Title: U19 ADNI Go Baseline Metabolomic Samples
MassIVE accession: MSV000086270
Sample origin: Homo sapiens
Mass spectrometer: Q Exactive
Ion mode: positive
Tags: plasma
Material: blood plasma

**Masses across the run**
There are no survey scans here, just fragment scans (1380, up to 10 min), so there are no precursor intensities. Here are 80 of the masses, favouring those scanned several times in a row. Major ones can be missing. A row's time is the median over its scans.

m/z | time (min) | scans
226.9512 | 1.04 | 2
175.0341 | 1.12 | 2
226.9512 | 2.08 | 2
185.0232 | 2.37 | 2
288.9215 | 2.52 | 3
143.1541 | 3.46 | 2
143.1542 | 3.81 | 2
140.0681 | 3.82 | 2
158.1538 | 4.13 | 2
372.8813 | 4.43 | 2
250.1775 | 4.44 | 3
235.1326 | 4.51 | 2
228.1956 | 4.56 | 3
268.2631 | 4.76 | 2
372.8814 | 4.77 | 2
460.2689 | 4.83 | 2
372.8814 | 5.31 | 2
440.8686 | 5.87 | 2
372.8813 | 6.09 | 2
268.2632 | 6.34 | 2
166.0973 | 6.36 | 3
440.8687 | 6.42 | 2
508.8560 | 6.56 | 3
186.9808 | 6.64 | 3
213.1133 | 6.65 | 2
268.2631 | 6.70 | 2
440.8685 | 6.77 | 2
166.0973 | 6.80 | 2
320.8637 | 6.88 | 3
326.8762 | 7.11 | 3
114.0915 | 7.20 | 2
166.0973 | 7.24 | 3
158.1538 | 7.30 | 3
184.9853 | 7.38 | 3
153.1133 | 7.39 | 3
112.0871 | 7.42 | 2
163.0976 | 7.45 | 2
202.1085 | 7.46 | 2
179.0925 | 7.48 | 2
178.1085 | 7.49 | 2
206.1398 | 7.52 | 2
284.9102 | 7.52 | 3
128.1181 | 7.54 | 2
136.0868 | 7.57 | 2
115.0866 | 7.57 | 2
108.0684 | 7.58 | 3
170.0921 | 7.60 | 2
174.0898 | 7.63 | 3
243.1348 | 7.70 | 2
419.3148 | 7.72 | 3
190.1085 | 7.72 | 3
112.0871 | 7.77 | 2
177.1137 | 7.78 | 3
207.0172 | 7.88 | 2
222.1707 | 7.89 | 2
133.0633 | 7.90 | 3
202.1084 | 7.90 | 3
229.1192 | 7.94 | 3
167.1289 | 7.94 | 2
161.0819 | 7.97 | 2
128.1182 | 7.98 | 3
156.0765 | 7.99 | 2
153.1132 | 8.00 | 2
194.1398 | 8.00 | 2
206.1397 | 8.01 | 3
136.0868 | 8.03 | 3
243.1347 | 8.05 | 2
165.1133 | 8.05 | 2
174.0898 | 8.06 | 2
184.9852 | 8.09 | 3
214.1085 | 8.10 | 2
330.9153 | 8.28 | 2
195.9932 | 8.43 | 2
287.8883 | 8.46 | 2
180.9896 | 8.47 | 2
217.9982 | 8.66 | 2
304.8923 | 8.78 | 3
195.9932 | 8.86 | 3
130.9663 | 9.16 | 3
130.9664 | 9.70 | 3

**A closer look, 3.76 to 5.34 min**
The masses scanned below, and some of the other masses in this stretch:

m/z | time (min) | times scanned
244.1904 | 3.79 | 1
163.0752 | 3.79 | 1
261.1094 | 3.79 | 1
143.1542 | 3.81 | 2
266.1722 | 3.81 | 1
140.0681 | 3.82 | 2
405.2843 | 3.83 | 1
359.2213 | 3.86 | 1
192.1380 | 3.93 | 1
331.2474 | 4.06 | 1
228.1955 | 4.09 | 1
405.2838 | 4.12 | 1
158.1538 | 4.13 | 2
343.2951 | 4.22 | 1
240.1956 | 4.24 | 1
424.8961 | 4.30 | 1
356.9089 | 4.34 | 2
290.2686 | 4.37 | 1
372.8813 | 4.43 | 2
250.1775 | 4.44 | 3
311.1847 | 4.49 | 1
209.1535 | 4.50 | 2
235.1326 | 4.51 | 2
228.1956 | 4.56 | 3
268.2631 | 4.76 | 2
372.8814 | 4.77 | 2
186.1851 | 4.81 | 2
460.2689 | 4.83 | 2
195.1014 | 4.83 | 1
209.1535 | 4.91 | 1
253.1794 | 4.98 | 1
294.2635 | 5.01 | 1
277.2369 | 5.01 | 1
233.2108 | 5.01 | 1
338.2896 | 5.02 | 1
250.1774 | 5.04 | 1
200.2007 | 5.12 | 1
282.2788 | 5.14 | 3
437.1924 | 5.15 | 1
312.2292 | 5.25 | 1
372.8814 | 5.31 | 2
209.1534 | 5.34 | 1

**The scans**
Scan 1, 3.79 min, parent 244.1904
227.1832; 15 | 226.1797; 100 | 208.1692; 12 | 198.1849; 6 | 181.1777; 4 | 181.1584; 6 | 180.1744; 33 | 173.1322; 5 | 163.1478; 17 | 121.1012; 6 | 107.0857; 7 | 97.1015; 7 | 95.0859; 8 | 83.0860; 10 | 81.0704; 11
Ion C13H26NO3+, likely [M+H]+ of C13H25NO3; structure open. Confidence 0.98. Class: Fatty Acyls.
Peak assignments: m/z 81.0704 C6H9+; m/z 83.0860 C6H11+; m/z 95.0859 C7H11+; m/z 97.1015 C7H13+; m/z 107.0857 C8H11+; m/z 121.1012 C9H13+; m/z 163.1478 C12H19+; m/z 173.1322 C13H17+; m/z 180.1744 C12H22N+ loss of CH2O2 + H2O; m/z 181.1584 C12H21O+ loss of CH5NO2; m/z 198.1849 C12H24NO+ loss of CH2O2; m/z 208.1692 C13H22NO+ loss of 2 H2O; m/z 226.1797 C13H24NO2+ loss of H2O
Candidates for C13H25NO3 [M+H]+, with the chance of each: 13-amino-13-oxotridecanoic acid, NC(=O)CCCCCCCCCCCC(=O)O (in silico) 0.21; not listed 0.79

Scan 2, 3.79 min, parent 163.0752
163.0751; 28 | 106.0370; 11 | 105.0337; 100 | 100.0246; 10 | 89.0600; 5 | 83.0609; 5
The ion is C10H11O2+. Confidence 0.99.
Peak assignments: m/z 105.0337 C7H5O+ loss of C3H6O; m/z 163.0751 precursor
Candidates, with the chance of each: Benzoylacetone, CC(=O)CC(=O)c1ccccc1 as [M+H]+ 0.23; Allyl benzoate, C=CCOC(=O)c1ccccc1 as [M+H]+ 0.06; 3-hydroxypropyl benzoate, O=C(OCCCO)c1ccccc1 as [M+H-H2O]+ 0.03; not listed 0.68

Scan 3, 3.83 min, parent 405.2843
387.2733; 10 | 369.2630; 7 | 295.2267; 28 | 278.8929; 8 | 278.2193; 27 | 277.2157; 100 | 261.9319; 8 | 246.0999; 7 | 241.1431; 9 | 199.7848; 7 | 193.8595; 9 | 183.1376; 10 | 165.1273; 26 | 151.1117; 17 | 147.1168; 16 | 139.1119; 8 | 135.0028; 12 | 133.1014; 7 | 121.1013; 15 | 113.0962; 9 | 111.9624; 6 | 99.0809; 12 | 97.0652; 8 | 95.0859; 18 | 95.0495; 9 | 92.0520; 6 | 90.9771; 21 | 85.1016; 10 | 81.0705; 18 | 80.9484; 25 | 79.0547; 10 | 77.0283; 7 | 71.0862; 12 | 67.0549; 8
Ion C21H41O7+, likely [M+H]+ of C21H40O7; structure open. Confidence 0.94. Class: Fatty Acyls.
Peak assignments: m/z 67.0549 C5H7+; m/z 71.0862 C5H11+; m/z 79.0547 C6H7+; m/z 81.0705 C6H9+; m/z 85.1016 C6H13+; m/z 95.0495 C6H7O+; m/z 95.0859 C7H11+; m/z 97.0652 C6H9O+; m/z 99.0809 C6H11O+; m/z 113.0962 C7H13O+; m/z 121.1013 C9H13+; m/z 133.1014 C10H13+; m/z 139.1119 C9H15O+; m/z 147.1168 C11H15+; m/z 151.1117 C10H15O+; m/z 165.1273 C11H17O+; m/z 183.1376 C11H19O2+; m/z 277.2157 C18H29O2+; m/z 295.2267 C18H31O3+; m/z 369.2630 C21H37O5+ loss of 2 H2O; m/z 387.2733 C21H39O6+ loss of H2O

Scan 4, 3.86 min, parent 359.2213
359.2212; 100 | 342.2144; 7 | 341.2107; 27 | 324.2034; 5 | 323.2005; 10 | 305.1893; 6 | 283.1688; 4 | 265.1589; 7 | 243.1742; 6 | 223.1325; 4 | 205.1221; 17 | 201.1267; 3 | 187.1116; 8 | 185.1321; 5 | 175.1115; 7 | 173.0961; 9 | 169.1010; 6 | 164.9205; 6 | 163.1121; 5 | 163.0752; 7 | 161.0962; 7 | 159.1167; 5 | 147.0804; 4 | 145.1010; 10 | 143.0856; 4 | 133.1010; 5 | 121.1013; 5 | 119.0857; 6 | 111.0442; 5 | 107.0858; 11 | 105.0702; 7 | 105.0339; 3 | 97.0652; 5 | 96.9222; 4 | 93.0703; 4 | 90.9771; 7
Formula C22H30O4, ion [M+H]+. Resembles Canrenoic acid (CC12CCC(=O)C=C1C=CC1C2CCC2(C)C1CCC2(O)CCC(=O)O) but not peak for peak; possibly an isomer. Class: Steroids and steroid derivatives.
Peak assignments: m/z 93.0703 C7H9+; m/z 97.0652 C6H9O+; m/z 105.0702 C8H9+; m/z 107.0858 C8H11+; m/z 111.0442 C6H7O2+; m/z 119.0857 C9H11+; m/z 121.1013 C9H13+; m/z 133.1010 C10H13+; m/z 143.0856 C11H11+; m/z 145.1010 C11H13+; m/z 147.0804 C10H11O+; m/z 159.1167 C12H15+; m/z 161.0962 C11H13O+; m/z 163.1121 C11H15O+; m/z 169.1010 C13H13+; m/z 173.0961 C12H13O+; m/z 175.1115 C12H15O+; m/z 185.1321 C14H17+; m/z 187.1116 C13H15O+; m/z 205.1221 C13H17O2+; m/z 223.1325 C13H19O3+; m/z 243.1742 C17H23O+; m/z 265.1589 C19H21O+; m/z 283.1688 C19H23O2+ loss of C3H8O2; m/z 305.1893 C22H25O+ loss of 3 H2O; m/z 323.2005 C22H27O2+ loss of 2 H2O; m/z 341.2107 C22H29O3+ loss of H2O; m/z 359.2212 precursor

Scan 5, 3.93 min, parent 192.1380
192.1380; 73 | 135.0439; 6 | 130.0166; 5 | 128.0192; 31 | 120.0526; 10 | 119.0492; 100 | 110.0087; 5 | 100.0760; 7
The ion is C12H18NO+. Confidence 1.00. Class: Benzene and substituted derivatives.
Peak assignments: m/z 100.0760 C5H10NO+ loss of C7H8; m/z 119.0492 C8H7O+ loss of C4H11N; m/z 192.1380 precursor

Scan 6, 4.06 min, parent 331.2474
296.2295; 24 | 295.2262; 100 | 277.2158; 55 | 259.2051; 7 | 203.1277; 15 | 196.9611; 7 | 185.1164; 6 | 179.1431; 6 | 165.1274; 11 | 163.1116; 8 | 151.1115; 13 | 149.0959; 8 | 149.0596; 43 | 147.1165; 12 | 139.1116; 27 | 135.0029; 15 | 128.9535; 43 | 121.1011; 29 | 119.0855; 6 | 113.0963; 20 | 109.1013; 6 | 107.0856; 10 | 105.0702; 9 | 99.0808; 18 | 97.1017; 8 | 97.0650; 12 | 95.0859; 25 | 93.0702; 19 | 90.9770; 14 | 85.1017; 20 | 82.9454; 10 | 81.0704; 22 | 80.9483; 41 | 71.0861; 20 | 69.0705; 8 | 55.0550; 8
Ion C18H35O5+, likely [M+H]+ of C18H34O5; structure open. Confidence 0.96.
Peak assignments: m/z 55.0550 C4H7+; m/z 69.0705 C5H9+; m/z 71.0861 C5H11+; m/z 81.0704 C6H9+; m/z 85.1017 C6H13+; m/z 93.0702 C7H9+; m/z 95.0859 C7H11+; m/z 97.0650 C6H9O+; m/z 97.1017 C7H13+; m/z 99.0808 C6H11O+; m/z 105.0702 C8H9+; m/z 107.0856 C8H11+; m/z 109.1013 C8H13+; m/z 113.0963 C7H13O+; m/z 119.0855 C9H11+; m/z 121.1011 C9H13+; m/z 139.1116 C9H15O+; m/z 147.1165 C11H15+; m/z 149.0596 C9H9O2+; m/z 149.0959 C10H13O+; m/z 151.1115 C10H15O+; m/z 163.1116 C11H15O+; m/z 165.1274 C11H17O+; m/z 179.1431 C12H19O+; m/z 185.1164 C10H17O3+; m/z 203.1277 C10H19O4+; m/z 259.2051 C18H27O+; m/z 277.2158 C18H29O2+ loss of 3 H2O; m/z 295.2262 C18H31O3+ loss of 2 H2O

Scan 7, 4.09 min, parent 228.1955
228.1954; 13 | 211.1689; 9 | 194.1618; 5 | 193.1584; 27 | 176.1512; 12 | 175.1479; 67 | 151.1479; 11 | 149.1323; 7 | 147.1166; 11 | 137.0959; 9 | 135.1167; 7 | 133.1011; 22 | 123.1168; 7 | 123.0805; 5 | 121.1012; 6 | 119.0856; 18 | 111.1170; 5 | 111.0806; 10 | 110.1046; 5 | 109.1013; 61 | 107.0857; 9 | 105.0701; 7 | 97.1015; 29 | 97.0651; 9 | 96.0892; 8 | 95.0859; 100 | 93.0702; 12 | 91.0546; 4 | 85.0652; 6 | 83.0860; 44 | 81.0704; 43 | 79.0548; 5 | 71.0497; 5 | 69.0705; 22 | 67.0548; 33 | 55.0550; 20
The ion is C13H26NO2+. Confidence 1.00. Class: Fatty Acyls.
Peak assignments: m/z 55.0550 C4H7+; m/z 67.0548 C5H7+; m/z 69.0705 C5H9+; m/z 71.0497 C4H7O+; m/z 79.0548 C6H7+; m/z 81.0704 C6H9+; m/z 83.0860 C6H11+; m/z 85.0652 C5H9O+; m/z 91.0546 C7H7+; m/z 93.0702 C7H9+; m/z 95.0859 C7H11+; m/z 97.0651 C6H9O+; m/z 97.1015 C7H13+; m/z 105.0701 C8H9+; m/z 107.0857 C8H11+; m/z 109.1013 C8H13+; m/z 111.0806 C7H11O+; m/z 111.1170 C8H15+; m/z 119.0856 C9H11+; m/z 121.1012 C9H13+; m/z 123.0805 C8H11O+; m/z 123.1168 C9H15+; m/z 133.1011 C10H13+; m/z 135.1167 C10H15+; m/z 147.1166 C11H15+; m/z 149.1323 C11H17+; m/z 151.1479 C11H19+ loss of C2H7NO2; m/z 175.1479 C13H19+ loss of 2 H2O + NH3; m/z 193.1584 C13H21O+ loss of H2O + NH3; m/z 211.1689 C13H23O2+ loss of NH3; m/z 228.1954 precursor

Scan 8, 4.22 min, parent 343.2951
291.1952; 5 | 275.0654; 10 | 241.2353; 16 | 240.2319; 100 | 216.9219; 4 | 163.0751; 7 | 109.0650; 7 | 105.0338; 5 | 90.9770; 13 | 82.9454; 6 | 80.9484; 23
The ion is C19H39N2O3+. Confidence 0.99. Class: Carboxylic acids and derivatives.
Peak assignments: m/z 105.0338 C7H5O+; m/z 109.0650 C7H9O+; m/z 163.0751 C10H11O2+; m/z 240.2319 C15H30NO+

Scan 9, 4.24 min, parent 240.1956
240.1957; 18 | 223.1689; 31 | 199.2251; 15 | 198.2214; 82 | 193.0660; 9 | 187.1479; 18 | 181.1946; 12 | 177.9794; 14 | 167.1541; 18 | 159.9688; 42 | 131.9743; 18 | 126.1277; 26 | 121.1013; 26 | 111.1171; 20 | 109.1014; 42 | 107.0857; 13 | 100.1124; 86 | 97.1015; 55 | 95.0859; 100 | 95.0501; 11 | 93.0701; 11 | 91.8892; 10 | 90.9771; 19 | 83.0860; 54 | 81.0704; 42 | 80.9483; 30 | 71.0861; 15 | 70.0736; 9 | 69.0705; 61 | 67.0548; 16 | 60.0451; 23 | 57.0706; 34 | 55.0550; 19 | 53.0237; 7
The ion is C14H26NO2+. Confidence 0.99.
Peak assignments: m/z 55.0550 C4H7+; m/z 57.0706 C4H9+; m/z 67.0548 C5H7+; m/z 69.0705 C5H9+; m/z 71.0861 C5H11+; m/z 81.0704 C6H9+; m/z 83.0860 C6H11+; m/z 93.0701 C7H9+; m/z 95.0859 C7H11+; m/z 97.1015 C7H13+; m/z 107.0857 C8H11+; m/z 109.1014 C8H13+; m/z 111.1171 C8H15+; m/z 121.1013 C9H13+; m/z 181.1946 C13H25+ loss of CHNO2; m/z 187.1479 C14H19+ loss of 2 H2O + NH3; m/z 223.1689 C14H23O2+ loss of NH3; m/z 240.1957 precursor

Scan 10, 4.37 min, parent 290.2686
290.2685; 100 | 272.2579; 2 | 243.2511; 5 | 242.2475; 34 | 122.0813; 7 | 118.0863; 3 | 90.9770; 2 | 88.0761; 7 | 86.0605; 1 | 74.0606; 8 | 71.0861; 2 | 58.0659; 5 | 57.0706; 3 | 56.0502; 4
Ion C16H36NO3+, likely [M+H]+ of C16H35NO3; structure open. Confidence 0.90. Class: Organonitrogen compounds.
Peak assignments: m/z 56.0502 C3H6N+; m/z 57.0706 C4H9+; m/z 58.0659 C3H8N+; m/z 71.0861 C5H11+; m/z 74.0606 C3H8NO+; m/z 86.0605 C4H8NO+; m/z 88.0761 C4H10NO+; m/z 118.0863 C5H12NO2+; m/z 122.0813 C4H12NO3+; m/z 242.2475 C15H32NO+ loss of CH4O2; m/z 272.2579 C16H34NO2+ loss of H2O; m/z 290.2685 precursor
Candidates for C16H35NO3 [M+H]+, with the chance of each: N,N-bis(2-hydroxyethyl)dodecan-1-amine oxide, CCCCCCCCCCCC[N+]([O-])(CCO)CCO 0.49; not listed 0.51

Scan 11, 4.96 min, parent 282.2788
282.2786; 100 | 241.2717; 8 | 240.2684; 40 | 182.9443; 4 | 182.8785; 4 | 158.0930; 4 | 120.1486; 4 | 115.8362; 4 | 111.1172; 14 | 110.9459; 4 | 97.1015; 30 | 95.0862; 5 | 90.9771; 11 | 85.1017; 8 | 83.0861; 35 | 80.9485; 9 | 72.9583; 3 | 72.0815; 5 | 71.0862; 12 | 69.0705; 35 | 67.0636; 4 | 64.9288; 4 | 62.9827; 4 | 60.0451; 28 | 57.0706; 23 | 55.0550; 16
The ion is C18H36NO+. Confidence 1.00.
Peak assignments: m/z 55.0550 C4H7+; m/z 57.0706 C4H9+; m/z 60.0451 C2H6NO+; m/z 69.0705 C5H9+; m/z 71.0862 C5H11+; m/z 72.0815 C4H10N+; m/z 83.0861 C6H11+; m/z 85.1017 C6H13+; m/z 95.0862 C7H11+; m/z 97.1015 C7H13+; m/z 111.1172 C8H15+; m/z 240.2684 C16H34N+ loss of C2H2O; m/z 282.2786 precursor
Candidates, with the chance of each: N-[(E)-hexadec-2-enyl]acetamide, CCCCCCCCCCCCCC=CCNC(C)=O as [M+H]+ 0.44; N-[(2S,3R)-3-hydroxyhexadecan-2-yl]acetamide, CCCCCCCCCCCCCC(O)C(C)NC(C)=O as [M+H-H2O]+ 0.08; not listed 0.48

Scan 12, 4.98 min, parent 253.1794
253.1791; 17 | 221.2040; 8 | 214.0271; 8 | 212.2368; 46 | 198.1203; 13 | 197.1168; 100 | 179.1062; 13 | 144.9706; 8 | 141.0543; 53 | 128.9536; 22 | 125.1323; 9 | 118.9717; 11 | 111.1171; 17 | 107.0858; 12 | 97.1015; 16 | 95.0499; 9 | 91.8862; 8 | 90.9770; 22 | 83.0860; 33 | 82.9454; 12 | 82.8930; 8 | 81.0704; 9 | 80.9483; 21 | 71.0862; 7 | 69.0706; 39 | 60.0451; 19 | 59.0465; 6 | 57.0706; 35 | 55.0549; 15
Ion C15H25O3+, likely [M+H]+ of C15H24O3; structure open. Confidence 0.96.
Peak assignments: m/z 55.0549 C4H7+; m/z 57.0706 C4H9+; m/z 69.0706 C5H9+; m/z 71.0862 C5H11+; m/z 81.0704 C6H9+; m/z 83.0860 C6H11+; m/z 95.0499 C6H7O+; m/z 97.1015 C7H13+; m/z 107.0858 C8H11+; m/z 111.1171 C8H15+; m/z 125.1323 C9H17+; m/z 141.0543 C7H9O3+; m/z 179.1062 C11H15O2+ loss of C4H10O; m/z 197.1168 C11H17O3+ loss of C4H8; m/z 253.1791 precursor

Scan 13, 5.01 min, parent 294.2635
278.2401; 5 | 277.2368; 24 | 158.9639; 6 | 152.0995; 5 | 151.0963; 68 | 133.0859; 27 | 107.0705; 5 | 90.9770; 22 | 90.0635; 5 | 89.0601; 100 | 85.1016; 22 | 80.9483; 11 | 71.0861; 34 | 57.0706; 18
Ion C15H36NO4+, likely [M+NH4]+ of C15H32O4; structure open. Confidence 0.99. Class: Organooxygen compounds.
Peak assignments: m/z 57.0706 C4H9+; m/z 71.0861 C5H11+; m/z 85.1016 C6H13+; m/z 107.0705 C4H11O3+; m/z 151.0963 C6H15O4+; m/z 277.2368 C15H33O4+ loss of NH3
Candidates for C15H32O4 [M+NH4]+, with the chance of each: 2-[2-(2-nonoxyethoxy)ethoxy]ethanol, CCCCCCCCCOCCOCCOCCO 0.49; 2-[2-[2-(7-methyloctoxy)ethoxy]ethoxy]ethanol, CC(C)CCCCCCOCCOCCOCCO 0.04; 2-[2-[2-(6-methyloctoxy)ethoxy]ethoxy]ethanol, CCC(C)CCCCCOCCOCCOCCO 0.04; not listed 0.43

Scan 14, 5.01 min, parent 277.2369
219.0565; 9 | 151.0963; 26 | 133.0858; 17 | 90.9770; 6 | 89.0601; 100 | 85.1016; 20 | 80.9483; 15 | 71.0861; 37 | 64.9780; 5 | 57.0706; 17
Appears at about the same time as scan 13, and the two masses fit one molecule, C15H32O4, as [M+NH4]+ there and [M+H]+ here. [M+H]+ of C15H32O4; best candidate, uncertain: 2-[2-(2-nonoxyethoxy)ethoxy]ethanol, CCCCCCCCCOCCOCCOCCO. Confidence 0.68. Class: Organooxygen compounds.
Peak assignments: m/z 57.0706 C4H9+; m/z 71.0861 C5H11+; m/z 85.1016 C6H13+; m/z 151.0963 C6H15O4+
Candidates for C15H32O4 [M+H]+, with the chance of each: 2-[2-(2-nonoxyethoxy)ethoxy]ethanol, CCCCCCCCCOCCOCCOCCO 0.68; not listed 0.32

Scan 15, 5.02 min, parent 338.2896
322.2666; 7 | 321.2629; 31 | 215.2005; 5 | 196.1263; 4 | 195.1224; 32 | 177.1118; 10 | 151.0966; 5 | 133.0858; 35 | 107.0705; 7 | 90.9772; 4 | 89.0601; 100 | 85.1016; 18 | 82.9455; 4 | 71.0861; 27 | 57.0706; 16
Ion C17H40NO5+, likely [M+NH4]+ of C17H36O5; structure open. Confidence 1.00. Class: Organooxygen compounds.
Peak assignments: m/z 57.0706 C4H9+; m/z 71.0861 C5H11+; m/z 85.1016 C6H13+; m/z 107.0705 C4H11O3+; m/z 151.0966 C6H15O4+; m/z 195.1224 C8H19O5+; m/z 321.2629 C17H37O5+ loss of NH3
Candidates for C17H36O5 [M+NH4]+, with the chance of each: 2-[2-[2-(2-nonoxyethoxy)ethoxy]ethoxy]ethanol, CCCCCCCCCOCCOCCOCCOCCO 0.29; 2-[2-[2-[2-(7-methyloctoxy)ethoxy]ethoxy]ethoxy]ethanol, CC(C)CCCCCCOCCOCCOCCOCCO 0.18; 2-[2-[2-[2-(6-methyloctoxy)ethoxy]ethoxy]ethoxy]ethanol, CCC(C)CCCCCOCCOCCOCCOCCO 0.09; not listed 0.44

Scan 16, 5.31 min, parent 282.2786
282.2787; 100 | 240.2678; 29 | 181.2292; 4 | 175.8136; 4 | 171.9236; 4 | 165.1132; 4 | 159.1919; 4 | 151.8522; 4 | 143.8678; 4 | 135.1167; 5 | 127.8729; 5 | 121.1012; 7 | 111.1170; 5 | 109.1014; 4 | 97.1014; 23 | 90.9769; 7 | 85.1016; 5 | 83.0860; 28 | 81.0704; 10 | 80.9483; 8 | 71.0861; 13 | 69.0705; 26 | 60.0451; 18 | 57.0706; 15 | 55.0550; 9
The ion is C18H36NO+. Confidence 1.00.
Peak assignments: m/z 55.0550 C4H7+; m/z 57.0706 C4H9+; m/z 60.0451 C2H6NO+; m/z 69.0705 C5H9+; m/z 71.0861 C5H11+; m/z 81.0704 C6H9+; m/z 83.0860 C6H11+; m/z 85.1016 C6H13+; m/z 97.1014 C7H13+; m/z 109.1014 C8H13+; m/z 111.1170 C8H15+; m/z 121.1012 C9H13+; m/z 135.1167 C10H15+; m/z 240.2678 C16H34N+ loss of C2H2O; m/z 282.2787 precursor
Candidates, with the chance of each: N-[(E)-hexadec-2-enyl]acetamide, CCCCCCCCCCCCCC=CCNC(C)=O as [M+H]+ 0.44; N-[(2S,3R)-3-hydroxyhexadecan-2-yl]acetamide, CCCCCCCCCCCCCC(O)C(C)NC(C)=O as [M+H-H2O]+ 0.08; not listed 0.48

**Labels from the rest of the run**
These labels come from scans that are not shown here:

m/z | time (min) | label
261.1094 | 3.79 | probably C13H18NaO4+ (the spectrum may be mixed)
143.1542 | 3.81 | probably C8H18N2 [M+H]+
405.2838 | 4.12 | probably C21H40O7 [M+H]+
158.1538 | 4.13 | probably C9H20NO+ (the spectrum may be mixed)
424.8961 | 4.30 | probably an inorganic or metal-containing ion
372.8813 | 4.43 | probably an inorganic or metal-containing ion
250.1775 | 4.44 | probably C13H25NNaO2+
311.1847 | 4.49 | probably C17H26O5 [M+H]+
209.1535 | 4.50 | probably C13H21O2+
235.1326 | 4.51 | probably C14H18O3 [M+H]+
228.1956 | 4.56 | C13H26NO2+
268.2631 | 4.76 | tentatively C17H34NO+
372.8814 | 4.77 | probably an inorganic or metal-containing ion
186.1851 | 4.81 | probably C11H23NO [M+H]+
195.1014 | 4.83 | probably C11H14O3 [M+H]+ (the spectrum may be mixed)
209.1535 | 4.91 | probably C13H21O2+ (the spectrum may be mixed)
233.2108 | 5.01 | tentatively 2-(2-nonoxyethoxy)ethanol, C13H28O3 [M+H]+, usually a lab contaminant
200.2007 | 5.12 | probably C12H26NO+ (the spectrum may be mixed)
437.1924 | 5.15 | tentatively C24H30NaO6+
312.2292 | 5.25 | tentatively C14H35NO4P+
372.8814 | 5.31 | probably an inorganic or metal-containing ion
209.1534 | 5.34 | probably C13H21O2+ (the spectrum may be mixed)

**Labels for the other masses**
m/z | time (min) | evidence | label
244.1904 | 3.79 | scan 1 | probably C13H25NO3 [M+H]+
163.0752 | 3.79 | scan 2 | C10H11O2+
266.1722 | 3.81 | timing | probably [M+Na]+ of the molecule that gives 244.1904 (C13H25NO3)
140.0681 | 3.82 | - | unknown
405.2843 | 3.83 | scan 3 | probably C21H40O7 [M+H]+
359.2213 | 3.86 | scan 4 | tentatively Canrenoic acid or an isomer, C22H30O4 [M+H]+
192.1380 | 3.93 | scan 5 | C12H18NO+
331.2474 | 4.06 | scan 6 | probably C18H34O5 [M+H]+
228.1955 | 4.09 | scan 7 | C13H26NO2+
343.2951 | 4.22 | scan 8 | C19H39N2O3+
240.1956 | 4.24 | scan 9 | C14H26NO2+
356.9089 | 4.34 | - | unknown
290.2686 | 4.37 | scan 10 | probably C16H35NO3 [M+H]+
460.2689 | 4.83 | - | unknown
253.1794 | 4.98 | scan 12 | probably C15H24O3 [M+H]+
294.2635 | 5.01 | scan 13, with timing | probably [M+NH4]+ of the molecule that gives 277.2369 (tentatively 2-[2-(2-nonoxyethoxy)ethoxy]ethanol), usually a lab contaminant
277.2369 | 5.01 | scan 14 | tentatively 2-[2-(2-nonoxyethoxy)ethoxy]ethanol, C15H32O4 [M+H]+, usually a lab contaminant
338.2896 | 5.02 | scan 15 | probably C17H36O5 [M+NH4]+
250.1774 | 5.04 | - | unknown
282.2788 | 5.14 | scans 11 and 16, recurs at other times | C18H36NO+ (perhaps background, or a peak's tail)

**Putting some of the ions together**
- At 3.79 min, 2 masses probably come from one molecule, C13H25NO3: 244.1904 [M+H]+ and 266.1722 [M+Na]+.
- At 5.01 min, 2 masses probably come from one molecule, tentatively 2-[2-(2-nonoxyethoxy)ethoxy]ethanol (C15H32O4), usually a lab contaminant: 277.2369 [M+H]+ and 294.2635 [M+NH4]+.